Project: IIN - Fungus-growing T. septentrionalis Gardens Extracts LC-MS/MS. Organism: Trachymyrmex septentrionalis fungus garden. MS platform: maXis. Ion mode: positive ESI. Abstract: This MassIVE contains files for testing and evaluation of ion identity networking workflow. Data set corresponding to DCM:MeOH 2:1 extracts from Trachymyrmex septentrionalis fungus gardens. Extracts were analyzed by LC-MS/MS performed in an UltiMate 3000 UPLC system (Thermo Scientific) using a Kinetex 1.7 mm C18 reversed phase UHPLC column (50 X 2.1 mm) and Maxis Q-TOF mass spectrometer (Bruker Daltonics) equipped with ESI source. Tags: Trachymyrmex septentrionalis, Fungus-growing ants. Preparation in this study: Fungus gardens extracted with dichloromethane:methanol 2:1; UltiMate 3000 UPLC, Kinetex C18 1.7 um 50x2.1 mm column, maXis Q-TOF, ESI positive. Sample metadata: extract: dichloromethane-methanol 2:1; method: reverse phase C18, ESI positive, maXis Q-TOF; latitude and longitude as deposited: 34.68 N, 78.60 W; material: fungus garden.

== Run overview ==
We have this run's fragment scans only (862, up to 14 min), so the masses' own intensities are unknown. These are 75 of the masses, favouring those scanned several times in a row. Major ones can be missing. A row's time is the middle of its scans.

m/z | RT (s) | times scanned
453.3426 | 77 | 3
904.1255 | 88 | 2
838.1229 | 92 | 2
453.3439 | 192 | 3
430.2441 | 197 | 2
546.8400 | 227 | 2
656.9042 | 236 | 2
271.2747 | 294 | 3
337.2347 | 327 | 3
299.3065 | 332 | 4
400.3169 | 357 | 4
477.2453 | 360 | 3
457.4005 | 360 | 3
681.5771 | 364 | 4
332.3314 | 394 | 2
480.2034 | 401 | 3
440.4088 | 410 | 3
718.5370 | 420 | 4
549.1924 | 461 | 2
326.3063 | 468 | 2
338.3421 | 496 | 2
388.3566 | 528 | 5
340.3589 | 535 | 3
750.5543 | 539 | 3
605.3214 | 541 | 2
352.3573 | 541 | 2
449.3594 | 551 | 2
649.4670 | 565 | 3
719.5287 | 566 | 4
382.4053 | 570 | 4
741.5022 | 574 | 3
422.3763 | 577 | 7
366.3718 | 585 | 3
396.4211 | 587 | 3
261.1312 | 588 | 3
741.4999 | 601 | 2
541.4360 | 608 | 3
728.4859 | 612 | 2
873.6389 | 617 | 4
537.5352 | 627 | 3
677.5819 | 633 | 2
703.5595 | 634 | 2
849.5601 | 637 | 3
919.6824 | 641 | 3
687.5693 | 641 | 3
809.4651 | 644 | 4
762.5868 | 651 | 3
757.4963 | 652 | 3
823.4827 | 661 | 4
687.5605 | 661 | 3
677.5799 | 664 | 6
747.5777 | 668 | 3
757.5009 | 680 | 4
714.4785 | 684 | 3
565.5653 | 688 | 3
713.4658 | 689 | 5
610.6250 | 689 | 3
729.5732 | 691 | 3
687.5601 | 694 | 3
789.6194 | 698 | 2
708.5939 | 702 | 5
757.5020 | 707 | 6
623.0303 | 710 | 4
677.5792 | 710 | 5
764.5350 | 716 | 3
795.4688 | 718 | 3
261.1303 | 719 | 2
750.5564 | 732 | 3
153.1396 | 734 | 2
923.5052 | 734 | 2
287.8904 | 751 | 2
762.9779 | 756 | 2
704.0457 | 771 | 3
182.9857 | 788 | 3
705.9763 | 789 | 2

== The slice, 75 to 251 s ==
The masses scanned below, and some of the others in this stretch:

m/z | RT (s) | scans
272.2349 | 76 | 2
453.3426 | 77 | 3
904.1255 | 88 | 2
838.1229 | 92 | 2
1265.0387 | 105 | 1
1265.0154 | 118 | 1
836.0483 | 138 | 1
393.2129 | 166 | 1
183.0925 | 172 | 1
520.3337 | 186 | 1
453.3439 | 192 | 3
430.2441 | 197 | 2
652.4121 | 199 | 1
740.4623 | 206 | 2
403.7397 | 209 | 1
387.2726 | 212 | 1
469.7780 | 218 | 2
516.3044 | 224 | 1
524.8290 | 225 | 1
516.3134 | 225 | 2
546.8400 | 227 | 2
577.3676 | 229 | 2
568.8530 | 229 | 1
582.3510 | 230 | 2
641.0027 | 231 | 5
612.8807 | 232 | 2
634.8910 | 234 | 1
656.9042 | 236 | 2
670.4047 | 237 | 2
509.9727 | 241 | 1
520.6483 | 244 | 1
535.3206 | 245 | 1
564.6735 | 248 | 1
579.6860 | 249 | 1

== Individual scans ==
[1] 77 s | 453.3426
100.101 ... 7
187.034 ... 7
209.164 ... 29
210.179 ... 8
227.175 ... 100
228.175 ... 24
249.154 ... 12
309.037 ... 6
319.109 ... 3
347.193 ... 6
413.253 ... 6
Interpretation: Tentative composition C24H45N4O4+. (p = 0.74)

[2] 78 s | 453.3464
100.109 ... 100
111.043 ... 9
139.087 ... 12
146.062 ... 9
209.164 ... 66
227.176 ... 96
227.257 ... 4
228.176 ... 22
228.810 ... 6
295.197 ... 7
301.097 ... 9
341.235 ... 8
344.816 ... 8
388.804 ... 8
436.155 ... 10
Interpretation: Tentative composition C24H45N4O4+. This scan alone may not settle the call. (p = 0.73)

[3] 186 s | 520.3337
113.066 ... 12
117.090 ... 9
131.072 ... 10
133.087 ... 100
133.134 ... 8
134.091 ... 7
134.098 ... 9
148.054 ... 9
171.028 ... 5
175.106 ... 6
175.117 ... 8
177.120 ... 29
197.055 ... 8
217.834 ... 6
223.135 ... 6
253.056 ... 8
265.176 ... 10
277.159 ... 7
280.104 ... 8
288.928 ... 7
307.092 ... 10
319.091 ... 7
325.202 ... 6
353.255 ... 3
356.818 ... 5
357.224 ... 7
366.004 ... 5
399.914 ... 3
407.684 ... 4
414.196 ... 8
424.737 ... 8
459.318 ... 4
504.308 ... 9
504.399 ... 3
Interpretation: Tentative composition C22H50NO12+. This scan alone may not settle the call. (p = 0.72)

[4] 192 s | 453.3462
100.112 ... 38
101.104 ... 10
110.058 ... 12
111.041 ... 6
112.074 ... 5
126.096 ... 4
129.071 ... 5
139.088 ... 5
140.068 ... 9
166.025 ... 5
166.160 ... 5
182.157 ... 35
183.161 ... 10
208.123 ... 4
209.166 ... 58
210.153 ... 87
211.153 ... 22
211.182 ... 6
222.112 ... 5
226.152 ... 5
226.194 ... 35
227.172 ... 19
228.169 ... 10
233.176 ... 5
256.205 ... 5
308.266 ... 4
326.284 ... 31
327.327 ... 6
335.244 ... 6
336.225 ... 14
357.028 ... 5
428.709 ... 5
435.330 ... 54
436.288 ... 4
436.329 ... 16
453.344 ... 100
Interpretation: The ion is C24H45N4O4+. (p = 1.00)

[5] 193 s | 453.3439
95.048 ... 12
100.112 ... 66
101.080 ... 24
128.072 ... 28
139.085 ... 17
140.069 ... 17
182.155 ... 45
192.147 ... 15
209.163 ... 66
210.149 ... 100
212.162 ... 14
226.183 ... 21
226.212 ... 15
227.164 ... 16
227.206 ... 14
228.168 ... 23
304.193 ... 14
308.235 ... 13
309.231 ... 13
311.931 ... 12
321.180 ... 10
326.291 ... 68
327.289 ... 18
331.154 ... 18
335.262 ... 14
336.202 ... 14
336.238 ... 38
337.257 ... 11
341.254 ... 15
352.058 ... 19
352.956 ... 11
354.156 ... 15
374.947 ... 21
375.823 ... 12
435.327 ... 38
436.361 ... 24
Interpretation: The ion is C24H45N4O4+. This scan alone may not settle the call. (p = 0.98)

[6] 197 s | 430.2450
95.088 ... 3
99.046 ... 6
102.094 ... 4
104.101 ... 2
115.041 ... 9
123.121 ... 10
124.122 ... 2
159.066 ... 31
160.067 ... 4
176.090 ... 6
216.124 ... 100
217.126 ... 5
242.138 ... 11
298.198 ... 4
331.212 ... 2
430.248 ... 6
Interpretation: Likely COC(=O)CCC(=O)OCCN1C(C)(C)CC(OC(=O)CCC(=O)OC)CC1(C)C (C21H35NO8, [M+H]+). (p = 0.77).
Structure candidates for C21H35NO8 [M+H]+, most likely first:
- COC(=O)CCC(=O)OCCN1C(C)(C)CC(OC(=O)CCC(=O)OC)CC1(C)C (0.77)
- something else (0.23)

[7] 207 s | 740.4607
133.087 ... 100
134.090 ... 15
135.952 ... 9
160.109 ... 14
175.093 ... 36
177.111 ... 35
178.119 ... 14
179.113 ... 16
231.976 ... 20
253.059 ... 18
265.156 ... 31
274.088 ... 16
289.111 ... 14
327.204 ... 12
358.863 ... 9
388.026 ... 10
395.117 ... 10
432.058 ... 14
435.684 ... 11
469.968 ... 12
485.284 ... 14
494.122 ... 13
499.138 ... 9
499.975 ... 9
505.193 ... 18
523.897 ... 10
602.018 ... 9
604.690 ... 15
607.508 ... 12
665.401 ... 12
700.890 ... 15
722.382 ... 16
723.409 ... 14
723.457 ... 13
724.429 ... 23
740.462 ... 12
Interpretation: Tentative composition C32H70NO17+. This scan alone may not settle the call.

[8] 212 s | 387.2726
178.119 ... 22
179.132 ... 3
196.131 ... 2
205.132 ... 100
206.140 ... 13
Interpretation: The ion is C20H36N4NaO2+. (p = 0.98)

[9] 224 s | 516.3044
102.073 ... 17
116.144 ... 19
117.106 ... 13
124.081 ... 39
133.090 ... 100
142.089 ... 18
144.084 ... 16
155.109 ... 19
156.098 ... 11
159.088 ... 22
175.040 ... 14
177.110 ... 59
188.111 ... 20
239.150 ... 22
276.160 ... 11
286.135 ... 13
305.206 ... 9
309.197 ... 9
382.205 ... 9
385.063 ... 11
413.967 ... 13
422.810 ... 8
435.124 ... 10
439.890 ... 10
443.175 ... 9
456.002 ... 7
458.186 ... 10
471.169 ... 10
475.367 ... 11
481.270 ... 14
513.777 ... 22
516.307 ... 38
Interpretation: Losses from the precursor: H2O + NH3 to 481.270. Fragments with one fitting formula: 116.144 C7H18N+.

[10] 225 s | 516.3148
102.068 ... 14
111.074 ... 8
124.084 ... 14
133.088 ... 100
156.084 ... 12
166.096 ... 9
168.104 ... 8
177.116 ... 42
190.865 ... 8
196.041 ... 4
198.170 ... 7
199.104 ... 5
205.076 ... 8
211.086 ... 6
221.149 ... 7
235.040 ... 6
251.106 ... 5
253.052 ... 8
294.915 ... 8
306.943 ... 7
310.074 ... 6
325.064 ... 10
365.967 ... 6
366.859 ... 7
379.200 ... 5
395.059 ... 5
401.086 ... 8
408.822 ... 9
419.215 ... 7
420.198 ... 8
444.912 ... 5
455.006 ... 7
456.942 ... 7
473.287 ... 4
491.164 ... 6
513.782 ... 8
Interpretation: Tentative composition C26H46NO9+. (p = 0.54)

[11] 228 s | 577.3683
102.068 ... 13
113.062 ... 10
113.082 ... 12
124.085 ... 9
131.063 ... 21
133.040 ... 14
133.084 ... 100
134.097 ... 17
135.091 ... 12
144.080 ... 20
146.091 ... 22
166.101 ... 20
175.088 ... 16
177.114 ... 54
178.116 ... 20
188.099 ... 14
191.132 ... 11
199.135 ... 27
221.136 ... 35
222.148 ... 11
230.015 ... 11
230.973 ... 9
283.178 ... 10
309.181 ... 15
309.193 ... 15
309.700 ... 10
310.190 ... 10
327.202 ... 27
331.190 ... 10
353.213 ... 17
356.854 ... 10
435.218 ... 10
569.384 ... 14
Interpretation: Fragments with one fitting formula: 146.091 C5H12N3O2+, 135.091 C8H11N2+, 134.097 C9H12N+.

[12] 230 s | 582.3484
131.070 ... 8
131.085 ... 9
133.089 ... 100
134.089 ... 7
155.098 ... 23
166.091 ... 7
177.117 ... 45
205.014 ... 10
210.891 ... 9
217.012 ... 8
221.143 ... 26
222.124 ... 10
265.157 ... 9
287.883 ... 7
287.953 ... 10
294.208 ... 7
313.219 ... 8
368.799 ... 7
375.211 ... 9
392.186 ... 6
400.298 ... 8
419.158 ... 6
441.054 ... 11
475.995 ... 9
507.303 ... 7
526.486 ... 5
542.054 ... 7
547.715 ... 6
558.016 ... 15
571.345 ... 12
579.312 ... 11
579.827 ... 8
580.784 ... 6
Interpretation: Tentative composition C27H52NO12+.

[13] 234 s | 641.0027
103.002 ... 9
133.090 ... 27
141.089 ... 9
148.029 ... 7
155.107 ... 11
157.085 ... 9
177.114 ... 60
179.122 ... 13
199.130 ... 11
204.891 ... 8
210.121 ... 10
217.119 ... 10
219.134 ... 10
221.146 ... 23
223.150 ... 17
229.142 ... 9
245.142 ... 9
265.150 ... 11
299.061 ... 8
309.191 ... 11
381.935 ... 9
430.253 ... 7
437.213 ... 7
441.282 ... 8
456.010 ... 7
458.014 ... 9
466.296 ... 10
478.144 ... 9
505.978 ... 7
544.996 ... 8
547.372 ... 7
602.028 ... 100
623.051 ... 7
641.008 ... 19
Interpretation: Fragments with one fitting formula: 155.107 C9H15O2+, 103.002 C3H3O4+.

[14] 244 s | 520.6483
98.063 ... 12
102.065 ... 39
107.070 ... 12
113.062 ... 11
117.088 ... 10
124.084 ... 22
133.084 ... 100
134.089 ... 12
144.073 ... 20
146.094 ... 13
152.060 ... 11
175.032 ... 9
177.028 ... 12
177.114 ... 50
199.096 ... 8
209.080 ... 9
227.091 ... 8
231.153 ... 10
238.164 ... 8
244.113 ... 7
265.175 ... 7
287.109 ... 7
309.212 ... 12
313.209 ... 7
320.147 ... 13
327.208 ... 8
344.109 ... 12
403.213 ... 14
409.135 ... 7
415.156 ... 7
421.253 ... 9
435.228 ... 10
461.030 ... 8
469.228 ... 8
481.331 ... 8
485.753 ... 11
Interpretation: Fragments with one fitting formula: 107.070 C4H11O3+, 102.065 C3H8N3O+.

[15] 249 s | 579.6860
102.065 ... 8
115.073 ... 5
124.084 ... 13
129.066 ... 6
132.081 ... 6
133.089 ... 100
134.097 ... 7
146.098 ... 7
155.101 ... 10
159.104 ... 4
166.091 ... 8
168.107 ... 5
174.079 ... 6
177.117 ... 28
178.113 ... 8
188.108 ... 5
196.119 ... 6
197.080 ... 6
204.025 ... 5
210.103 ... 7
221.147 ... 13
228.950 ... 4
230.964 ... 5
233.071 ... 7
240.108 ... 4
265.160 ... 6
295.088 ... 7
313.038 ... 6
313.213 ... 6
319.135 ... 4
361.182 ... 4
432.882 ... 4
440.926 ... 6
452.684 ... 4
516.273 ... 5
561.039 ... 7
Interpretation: Fragments with one fitting formula: 134.097 C9H12N+, 132.081 C9H10N+.

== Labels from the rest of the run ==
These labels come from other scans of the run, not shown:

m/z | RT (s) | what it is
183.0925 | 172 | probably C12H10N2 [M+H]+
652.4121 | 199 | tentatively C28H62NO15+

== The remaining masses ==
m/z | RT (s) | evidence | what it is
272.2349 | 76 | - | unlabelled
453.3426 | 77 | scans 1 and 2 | tentatively C24H45N4O4+
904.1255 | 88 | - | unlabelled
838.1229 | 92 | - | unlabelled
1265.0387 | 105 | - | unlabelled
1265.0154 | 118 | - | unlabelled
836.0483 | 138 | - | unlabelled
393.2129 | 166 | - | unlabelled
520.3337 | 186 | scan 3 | tentatively C22H50NO12+
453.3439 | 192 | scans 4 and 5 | C24H45N4O4+
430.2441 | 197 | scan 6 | likely COC(=O)CCC(=O)OCCN1C(C)(C)CC(OC(=O)CCC(=O)OC)CC1(C)C, C21H35NO8 [M+H]+, usually a lab contaminant
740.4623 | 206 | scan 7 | tentatively C32H70NO17+
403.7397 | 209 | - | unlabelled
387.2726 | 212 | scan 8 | C20H36N4NaO2+
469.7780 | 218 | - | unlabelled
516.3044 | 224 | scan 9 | unlabelled
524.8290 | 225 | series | likely a PEG-type polymer or detergent, in a series 44.026 Da apart in neutral mass
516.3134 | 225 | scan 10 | tentatively C26H46NO9+, in a PEG-type series, so probably a contaminant
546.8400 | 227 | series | likely a PEG-type polymer or detergent, in a series 44.026 Da apart in neutral mass
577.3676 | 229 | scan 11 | unlabelled
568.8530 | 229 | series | likely a PEG-type polymer or detergent, in a series 44.026 Da apart in neutral mass
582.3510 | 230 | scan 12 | tentatively C27H52NO12+, in a PEG-type series, so probably a contaminant
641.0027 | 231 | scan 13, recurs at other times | unlabelled (perhaps background, or a peak's tail)
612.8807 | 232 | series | likely a PEG-type polymer or detergent, in a series 44.026 Da apart in neutral mass
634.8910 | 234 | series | likely a PEG-type polymer or detergent, in a series 44.026 Da apart in neutral mass
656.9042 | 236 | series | likely a PEG-type polymer or detergent, in a series 44.026 Da apart in neutral mass
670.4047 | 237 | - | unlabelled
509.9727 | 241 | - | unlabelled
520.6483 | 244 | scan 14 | unlabelled
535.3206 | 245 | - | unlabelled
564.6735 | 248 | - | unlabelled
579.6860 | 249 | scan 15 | unlabelled